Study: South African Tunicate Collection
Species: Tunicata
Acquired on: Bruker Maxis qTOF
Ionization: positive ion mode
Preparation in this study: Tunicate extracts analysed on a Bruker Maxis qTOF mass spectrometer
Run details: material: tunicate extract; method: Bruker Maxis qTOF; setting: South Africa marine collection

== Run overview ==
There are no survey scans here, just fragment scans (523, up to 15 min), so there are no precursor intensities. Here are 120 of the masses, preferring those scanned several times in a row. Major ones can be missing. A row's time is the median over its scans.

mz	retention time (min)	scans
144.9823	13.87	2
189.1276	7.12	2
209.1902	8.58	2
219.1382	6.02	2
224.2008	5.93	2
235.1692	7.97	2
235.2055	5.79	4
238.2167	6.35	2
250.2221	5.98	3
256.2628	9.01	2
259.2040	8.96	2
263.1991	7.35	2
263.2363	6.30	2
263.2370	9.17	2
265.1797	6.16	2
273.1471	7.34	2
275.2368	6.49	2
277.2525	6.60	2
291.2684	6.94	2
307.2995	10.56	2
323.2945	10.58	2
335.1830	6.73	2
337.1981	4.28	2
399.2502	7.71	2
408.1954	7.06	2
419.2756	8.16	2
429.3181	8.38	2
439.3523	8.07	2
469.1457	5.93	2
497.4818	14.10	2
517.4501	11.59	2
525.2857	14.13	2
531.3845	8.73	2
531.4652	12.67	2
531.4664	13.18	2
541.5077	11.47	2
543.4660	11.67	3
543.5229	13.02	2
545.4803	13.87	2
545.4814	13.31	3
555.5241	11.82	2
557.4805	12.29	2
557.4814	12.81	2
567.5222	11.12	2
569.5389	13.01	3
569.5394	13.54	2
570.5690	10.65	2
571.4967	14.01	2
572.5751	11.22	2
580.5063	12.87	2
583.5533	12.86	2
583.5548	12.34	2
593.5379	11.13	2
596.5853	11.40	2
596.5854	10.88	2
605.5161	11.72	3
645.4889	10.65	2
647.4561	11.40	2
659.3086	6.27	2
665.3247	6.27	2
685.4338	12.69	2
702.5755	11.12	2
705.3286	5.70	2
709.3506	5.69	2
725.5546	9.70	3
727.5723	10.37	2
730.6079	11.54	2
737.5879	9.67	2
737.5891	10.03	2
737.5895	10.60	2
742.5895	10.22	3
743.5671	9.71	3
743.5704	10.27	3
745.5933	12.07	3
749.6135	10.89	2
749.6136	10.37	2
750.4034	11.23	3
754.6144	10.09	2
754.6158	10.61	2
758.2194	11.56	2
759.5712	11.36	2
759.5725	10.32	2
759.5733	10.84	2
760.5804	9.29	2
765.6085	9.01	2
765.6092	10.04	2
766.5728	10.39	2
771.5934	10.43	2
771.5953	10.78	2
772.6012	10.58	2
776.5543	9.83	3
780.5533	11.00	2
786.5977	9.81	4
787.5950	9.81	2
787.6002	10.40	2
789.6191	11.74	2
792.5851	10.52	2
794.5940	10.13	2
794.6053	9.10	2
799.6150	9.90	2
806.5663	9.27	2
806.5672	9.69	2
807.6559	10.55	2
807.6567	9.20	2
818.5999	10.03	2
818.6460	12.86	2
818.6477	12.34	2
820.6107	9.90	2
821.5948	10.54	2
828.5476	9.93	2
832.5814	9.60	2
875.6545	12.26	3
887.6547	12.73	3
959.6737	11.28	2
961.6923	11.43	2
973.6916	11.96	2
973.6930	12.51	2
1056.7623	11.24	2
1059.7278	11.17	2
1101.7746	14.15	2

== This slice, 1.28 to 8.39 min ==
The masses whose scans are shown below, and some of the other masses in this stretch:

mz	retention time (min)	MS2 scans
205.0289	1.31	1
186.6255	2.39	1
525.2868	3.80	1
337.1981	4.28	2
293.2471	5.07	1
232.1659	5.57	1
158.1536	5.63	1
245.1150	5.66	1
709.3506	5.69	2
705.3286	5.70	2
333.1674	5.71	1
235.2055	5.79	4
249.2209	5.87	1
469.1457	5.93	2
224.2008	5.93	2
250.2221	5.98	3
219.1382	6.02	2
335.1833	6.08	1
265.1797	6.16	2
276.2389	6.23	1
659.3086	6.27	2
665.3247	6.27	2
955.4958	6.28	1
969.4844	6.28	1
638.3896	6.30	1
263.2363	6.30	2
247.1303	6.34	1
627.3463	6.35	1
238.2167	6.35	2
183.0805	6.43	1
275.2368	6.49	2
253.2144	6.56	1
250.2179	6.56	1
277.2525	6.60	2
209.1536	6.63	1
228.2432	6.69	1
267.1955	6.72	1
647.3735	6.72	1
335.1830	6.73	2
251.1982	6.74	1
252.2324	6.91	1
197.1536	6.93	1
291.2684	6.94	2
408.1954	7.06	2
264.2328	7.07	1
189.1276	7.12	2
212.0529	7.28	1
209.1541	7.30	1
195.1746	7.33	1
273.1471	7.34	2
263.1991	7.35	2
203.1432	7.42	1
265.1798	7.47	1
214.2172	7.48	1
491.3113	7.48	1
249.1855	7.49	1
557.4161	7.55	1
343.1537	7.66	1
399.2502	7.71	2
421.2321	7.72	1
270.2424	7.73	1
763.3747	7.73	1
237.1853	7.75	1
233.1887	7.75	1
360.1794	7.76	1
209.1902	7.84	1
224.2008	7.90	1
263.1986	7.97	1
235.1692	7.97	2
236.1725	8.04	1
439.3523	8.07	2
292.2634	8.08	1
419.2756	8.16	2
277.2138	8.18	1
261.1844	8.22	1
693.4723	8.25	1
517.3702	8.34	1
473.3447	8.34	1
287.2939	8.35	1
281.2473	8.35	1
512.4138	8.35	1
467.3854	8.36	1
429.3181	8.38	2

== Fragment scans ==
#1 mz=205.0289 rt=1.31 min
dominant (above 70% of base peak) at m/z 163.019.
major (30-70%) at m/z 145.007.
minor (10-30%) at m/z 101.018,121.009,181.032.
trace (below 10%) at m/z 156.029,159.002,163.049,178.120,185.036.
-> Neutral losses: C2H2O to 163.019, C2H4O2 to 145.007. No formula scored well. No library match.

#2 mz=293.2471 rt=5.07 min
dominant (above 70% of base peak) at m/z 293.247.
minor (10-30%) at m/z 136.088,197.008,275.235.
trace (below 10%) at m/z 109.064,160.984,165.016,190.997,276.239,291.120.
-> Best ion formula, uncertain: C19H33O2+.

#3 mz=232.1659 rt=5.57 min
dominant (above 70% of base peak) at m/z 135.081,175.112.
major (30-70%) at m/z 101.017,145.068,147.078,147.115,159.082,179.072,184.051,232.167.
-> Best ion formula, uncertain: C13H23NNaO+. This ion alone may not settle the call. Much of the strong signal is not assigned to this ion.

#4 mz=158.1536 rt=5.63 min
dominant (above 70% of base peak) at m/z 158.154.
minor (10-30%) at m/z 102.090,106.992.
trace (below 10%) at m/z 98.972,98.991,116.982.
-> Best ion formula, uncertain: C9H20NO+. This scan alone may not settle the call.

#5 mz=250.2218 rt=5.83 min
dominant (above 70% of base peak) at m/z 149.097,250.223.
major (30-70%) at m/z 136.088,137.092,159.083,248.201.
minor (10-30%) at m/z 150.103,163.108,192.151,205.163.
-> No formula scored well. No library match.

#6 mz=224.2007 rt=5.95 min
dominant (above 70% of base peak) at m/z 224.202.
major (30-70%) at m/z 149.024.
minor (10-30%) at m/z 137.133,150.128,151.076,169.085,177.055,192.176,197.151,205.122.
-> Composition C14H26NO+; not identified further.

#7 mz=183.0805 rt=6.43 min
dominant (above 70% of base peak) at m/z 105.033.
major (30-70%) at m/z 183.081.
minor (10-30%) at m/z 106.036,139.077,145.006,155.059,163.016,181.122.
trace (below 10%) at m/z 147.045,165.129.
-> Neutral losses: C6H6 to 105.033. Ion C13H11O+, likely [M+H]+ of C13H10O; structure open. Confidence 0.83.
Ranked candidates for C13H10O [M+H]+: Benzophenone, O=C(c1ccccc1)c1ccccc1 (0.44); Atractylodin, CC=CC#CC#CC=Cc1ccco1 (0.04); 2-(3-phenylpropa-1,2-dienyl)furan, C(=Cc1ccccc1)=Cc1ccco1 (0.04); other (0.48)

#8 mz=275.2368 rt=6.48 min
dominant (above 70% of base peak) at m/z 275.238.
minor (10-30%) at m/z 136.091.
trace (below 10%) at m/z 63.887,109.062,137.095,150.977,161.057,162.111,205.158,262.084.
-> Best ion formula, uncertain: C19H31O+. This scan alone may not settle the call.

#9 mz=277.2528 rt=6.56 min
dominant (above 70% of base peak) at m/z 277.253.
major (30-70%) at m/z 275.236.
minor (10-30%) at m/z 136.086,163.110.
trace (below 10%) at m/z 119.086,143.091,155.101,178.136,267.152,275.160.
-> Best ion formula, uncertain: C19H33O+. This scan alone may not settle the call.

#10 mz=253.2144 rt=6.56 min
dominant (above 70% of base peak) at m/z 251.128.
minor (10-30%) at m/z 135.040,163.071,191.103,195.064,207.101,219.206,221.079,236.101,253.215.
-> No formula scored well. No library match.

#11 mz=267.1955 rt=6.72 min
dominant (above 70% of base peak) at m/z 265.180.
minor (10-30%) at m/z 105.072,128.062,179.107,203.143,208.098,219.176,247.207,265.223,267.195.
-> Composition C16H27O3+; not identified further.

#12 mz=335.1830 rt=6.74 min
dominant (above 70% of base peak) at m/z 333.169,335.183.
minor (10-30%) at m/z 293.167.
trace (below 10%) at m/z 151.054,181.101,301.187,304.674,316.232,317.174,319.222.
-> Best ion formula, uncertain: C17H28NaO5+. This ion alone may not settle the call.

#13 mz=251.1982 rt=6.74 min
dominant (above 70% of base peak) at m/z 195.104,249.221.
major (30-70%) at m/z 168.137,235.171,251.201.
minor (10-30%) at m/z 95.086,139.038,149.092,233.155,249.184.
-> Small ions: 149.092 C5H13N2O3+. No formula scored well. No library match.

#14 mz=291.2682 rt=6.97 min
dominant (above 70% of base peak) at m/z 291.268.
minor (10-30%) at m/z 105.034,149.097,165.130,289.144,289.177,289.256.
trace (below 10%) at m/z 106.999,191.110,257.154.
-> Best ion formula, uncertain: C20H35O+.

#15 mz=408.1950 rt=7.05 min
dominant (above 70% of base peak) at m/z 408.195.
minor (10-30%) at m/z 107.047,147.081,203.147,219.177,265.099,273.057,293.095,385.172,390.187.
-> Neutral losses: H2O to 390.187. No formula scored well. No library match.

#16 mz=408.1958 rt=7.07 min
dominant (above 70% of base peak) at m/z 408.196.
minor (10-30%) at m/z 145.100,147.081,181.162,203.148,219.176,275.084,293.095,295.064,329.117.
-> Formula candidates: C20H30N3O4S+, score 0.19. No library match.

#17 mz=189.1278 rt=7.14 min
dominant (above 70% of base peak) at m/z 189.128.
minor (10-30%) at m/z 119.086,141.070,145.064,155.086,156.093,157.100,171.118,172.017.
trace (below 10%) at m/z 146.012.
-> Neutral losses: H2O to 171.118. Ion C13H17O+, likely [M+H]+ of C13H16O; structure open. Confidence 0.77.
Ranked candidates for C13H16O [M+H]+: 2,4-dimethyltricyclo[6.3.0.03,6]undeca-1,3(6),7-trien-4-ol, Cc1c2c(cc3c1C(C)(O)C3)CCC2 (0.06); Cc1cccc2c1C1(C)CCC2(C)O1 (0.04); other (0.90)

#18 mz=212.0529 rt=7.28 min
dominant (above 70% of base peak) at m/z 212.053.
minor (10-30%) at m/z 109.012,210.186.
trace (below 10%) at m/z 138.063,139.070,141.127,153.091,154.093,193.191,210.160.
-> Best ion formula, uncertain: C13H10NS+.

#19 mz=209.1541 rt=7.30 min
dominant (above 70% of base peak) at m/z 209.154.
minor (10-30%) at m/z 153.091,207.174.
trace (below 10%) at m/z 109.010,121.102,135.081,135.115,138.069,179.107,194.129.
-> Composition C13H21O2+; not identified further. Confidence 0.96.

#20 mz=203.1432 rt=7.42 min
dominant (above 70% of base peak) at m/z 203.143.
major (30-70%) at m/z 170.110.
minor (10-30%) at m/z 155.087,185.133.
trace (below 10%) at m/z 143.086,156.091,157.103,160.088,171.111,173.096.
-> Composition C14H19O+; not identified further. Confidence 1.00.

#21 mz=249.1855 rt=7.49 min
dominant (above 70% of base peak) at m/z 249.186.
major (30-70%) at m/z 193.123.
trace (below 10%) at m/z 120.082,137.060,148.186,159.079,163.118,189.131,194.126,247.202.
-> Neutral losses: C4H8 to 193.123. Best ion formula, uncertain: C16H25O2+. This scan alone may not settle the call. Confidence 0.83.

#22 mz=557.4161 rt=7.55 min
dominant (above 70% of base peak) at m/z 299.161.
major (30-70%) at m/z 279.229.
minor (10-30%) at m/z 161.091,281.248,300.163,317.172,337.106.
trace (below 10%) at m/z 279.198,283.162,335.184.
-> Small ions: 161.091 C6H13N2O3+. Formula candidates: C30H57N2O7+, score 0.08. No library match.

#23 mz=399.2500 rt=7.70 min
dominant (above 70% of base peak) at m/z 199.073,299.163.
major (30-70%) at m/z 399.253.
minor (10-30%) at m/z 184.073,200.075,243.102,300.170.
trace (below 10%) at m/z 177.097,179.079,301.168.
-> [M+H]+ of C18H39O7P, probably Tri(butoxyethyl)phosphate, CCCCOCCOP(=O)(OCCOCCCC)OCCOCCCC. Confidence 0.85.
Ranked candidates for C18H39O7P [M+H]+: Tri(butoxyethyl)phosphate, CCCCOCCOP(=O)(OCCOCCCC)OCCOCCCC (0.85); tris[2-(2-methylpropoxy)ethyl] phosphate, CC(C)COCCOP(=O)(OCCOCC(C)C)OCCOCC(C)C (0.03); other (0.12)

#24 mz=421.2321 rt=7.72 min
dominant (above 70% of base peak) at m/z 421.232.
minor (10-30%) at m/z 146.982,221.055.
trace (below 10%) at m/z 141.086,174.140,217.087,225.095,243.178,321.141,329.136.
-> Appears at about the same time as scan 23, and the two masses fit one molecule, C18H39O7P, as [M+H]+ there and [M+Na]+ here. Tentatively Tri(butoxyethyl)phosphate, CCCCOCCOP(=O)(OCCOCCCC)OCCOCCCC (C18H39O7P, [M+Na]+).

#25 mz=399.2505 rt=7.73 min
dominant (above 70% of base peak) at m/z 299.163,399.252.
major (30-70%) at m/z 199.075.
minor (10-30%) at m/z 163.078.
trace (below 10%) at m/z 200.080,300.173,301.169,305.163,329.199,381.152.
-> Tentatively Tri(butoxyethyl)phosphate, CCCCOCCOP(=O)(OCCOCCCC)OCCOCCCC or a related isomer (C18H39O7P, [M+H]+). Confidence 0.67.
Ranked candidates for C18H39O7P [M+H]+: Tri(butoxyethyl)phosphate, CCCCOCCOP(=O)(OCCOCCCC)OCCOCCCC (0.70); tris[1-(2-methylpropoxy)ethyl] phosphate, CC(C)COC(C)OP(=O)(OC(C)OCC(C)C)OC(C)OCC(C)C (0.06); other (0.24)

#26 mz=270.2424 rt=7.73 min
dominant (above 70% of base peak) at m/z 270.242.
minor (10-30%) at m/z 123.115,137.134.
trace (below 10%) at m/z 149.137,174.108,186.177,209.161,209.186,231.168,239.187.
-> Best ion formula, uncertain: C16H32NO2+.

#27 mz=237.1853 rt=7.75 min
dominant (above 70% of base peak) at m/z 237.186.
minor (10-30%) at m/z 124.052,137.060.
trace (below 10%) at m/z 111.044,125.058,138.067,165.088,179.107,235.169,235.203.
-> Composition C15H25O2+; not identified further. Confidence 0.95.

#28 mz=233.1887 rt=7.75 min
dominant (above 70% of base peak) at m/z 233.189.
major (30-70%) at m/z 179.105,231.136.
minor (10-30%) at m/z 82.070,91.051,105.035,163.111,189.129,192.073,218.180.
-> Best ion formula, uncertain: C16H25O+. This scan alone may not settle the call.

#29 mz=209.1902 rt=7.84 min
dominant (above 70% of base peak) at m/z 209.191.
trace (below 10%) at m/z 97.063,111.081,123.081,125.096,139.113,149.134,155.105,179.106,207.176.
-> Composition C14H25O+; not identified further.

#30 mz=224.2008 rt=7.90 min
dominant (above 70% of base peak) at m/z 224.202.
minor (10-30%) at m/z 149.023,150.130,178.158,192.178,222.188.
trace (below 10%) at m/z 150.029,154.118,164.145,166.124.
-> Neutral losses: C2H6O to 178.158. Ion C14H26NO+, likely [M+H]+ of C14H25NO; structure open.

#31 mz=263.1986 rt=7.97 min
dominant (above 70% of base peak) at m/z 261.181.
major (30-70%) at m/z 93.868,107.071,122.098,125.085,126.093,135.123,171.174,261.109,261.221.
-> Small ions: 107.071 C4H11O3+. No formula scored well. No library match.

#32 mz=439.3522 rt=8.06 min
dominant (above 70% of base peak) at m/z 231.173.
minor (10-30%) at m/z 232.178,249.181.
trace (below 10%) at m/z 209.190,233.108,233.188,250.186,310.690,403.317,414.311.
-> Formula candidates: C25H47N2O4+, score 0.69. Top candidate: [M+H]+ of C25H46N2O4. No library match.

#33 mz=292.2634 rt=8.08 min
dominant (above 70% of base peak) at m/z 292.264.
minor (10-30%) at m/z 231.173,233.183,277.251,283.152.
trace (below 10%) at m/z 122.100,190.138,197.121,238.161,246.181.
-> Best ion formula, uncertain: C19H34NO+.

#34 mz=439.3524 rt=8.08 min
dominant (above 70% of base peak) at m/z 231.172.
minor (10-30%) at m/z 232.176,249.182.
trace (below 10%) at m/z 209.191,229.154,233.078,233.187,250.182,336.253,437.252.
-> Formula candidates: C25H47N2O4+, score 0.49. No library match.

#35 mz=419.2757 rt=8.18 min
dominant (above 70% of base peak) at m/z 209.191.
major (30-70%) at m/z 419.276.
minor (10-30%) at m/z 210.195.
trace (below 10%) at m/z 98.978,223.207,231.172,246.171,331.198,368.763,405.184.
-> Formula candidates: C20H39N2O7+, score 0.11. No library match.

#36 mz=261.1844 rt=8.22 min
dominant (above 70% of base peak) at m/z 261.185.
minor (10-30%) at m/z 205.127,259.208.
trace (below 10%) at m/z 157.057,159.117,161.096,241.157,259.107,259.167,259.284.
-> Best ion formula, uncertain: C15H26NaO2+. This ion alone may not settle the call.

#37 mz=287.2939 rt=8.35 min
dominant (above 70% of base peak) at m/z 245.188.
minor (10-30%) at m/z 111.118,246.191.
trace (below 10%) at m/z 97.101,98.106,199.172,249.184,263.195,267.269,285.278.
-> No formula scored well. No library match.

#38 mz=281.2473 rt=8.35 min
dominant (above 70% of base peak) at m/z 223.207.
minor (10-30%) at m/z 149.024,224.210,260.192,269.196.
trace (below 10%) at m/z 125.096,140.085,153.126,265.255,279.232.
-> Ion C18H33O2+, likely [M+H]+ of C18H32O2; structure open. Confidence 0.77.

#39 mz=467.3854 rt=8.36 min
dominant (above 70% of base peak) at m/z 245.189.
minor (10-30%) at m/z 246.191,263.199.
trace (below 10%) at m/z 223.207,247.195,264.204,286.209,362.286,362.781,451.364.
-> Best ion formula, uncertain: C30H52NaO2+. Confidence 0.85.

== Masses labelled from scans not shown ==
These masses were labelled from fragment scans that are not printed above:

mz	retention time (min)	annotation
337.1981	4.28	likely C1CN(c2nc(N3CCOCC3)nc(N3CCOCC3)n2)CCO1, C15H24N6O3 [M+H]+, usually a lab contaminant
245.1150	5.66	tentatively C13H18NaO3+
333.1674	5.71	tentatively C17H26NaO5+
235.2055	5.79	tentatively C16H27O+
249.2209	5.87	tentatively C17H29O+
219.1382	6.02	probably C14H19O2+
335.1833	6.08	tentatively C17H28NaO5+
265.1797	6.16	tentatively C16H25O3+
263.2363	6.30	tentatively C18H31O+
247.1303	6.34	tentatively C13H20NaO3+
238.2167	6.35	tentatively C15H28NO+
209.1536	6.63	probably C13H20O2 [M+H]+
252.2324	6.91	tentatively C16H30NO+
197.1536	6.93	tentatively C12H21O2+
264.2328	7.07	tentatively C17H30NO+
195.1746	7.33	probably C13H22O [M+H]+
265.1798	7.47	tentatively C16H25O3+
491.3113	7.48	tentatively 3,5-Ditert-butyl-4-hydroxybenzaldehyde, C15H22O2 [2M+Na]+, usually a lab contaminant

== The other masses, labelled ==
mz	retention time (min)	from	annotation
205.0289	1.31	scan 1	unassigned
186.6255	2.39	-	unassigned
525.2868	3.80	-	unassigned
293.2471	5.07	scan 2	tentatively C19H33O2+
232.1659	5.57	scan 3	tentatively C13H23NNaO+ (the spectrum may be mixed)
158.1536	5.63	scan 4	tentatively C9H20NO+
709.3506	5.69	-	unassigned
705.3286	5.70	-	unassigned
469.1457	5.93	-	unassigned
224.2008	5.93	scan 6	probably C14H26NO+
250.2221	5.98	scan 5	unassigned
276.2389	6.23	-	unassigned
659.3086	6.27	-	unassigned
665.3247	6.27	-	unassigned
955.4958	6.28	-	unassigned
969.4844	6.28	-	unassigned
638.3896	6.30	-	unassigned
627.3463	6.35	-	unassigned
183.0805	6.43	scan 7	probably C13H10O [M+H]+
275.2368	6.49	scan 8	tentatively C19H31O+
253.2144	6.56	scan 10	unassigned
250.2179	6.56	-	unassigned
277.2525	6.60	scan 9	tentatively C19H33O+
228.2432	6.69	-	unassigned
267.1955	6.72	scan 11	probably C16H27O3+
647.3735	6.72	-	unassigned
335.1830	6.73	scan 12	tentatively C17H28NaO5+
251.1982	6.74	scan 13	unassigned
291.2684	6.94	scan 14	tentatively C20H35O+
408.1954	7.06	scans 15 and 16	unassigned
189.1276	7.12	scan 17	probably C13H16O [M+H]+
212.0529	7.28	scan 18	tentatively C13H10NS+
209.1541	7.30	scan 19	C13H21O2+
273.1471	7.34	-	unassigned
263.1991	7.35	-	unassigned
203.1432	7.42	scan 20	C14H19O+
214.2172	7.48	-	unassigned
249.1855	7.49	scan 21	tentatively C16H25O2+
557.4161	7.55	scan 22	unassigned
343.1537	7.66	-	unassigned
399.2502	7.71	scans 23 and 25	likely Tri(butoxyethyl)phosphate, C18H39O7P [M+H]+, usually a lab contaminant
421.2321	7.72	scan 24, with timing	probably [M+Na]+ of the molecule that gives 399.2502 (likely Tri(butoxyethyl)phosphate), usually a lab contaminant
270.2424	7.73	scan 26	tentatively C16H32NO2+
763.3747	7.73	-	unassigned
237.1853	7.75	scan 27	C15H25O2+
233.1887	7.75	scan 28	tentatively C16H25O+
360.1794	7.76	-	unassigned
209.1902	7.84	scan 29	probably C14H25O+
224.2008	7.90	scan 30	probably C14H25NO [M+H]+
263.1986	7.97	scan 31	unassigned
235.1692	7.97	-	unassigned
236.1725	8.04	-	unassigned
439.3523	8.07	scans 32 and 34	unassigned
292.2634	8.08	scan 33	tentatively C19H34NO+
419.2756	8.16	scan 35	unassigned
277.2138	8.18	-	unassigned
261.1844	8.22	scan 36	tentatively C15H26NaO2+
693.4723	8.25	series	probably a PEG-type polymer or detergent, in a series 44.026 Da apart in neutral mass
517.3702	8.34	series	probably a PEG-type polymer or detergent, in a series 44.026 Da apart in neutral mass
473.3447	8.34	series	probably a PEG-type polymer or detergent, in a series 44.026 Da apart in neutral mass
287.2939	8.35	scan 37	unassigned
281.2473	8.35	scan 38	probably C18H32O2 [M+H]+
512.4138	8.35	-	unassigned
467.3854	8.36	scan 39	tentatively C30H52NaO2+
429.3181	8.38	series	probably a PEG-type polymer or detergent, in a series 44.026 Da apart in neutral mass

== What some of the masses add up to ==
- At 7.71 min, 2 masses probably come from one molecule, likely Tri(butoxyethyl)phosphate (C18H39O7P), usually a lab contaminant: 399.2502 [M+H]+ and 421.2321 [M+Na]+.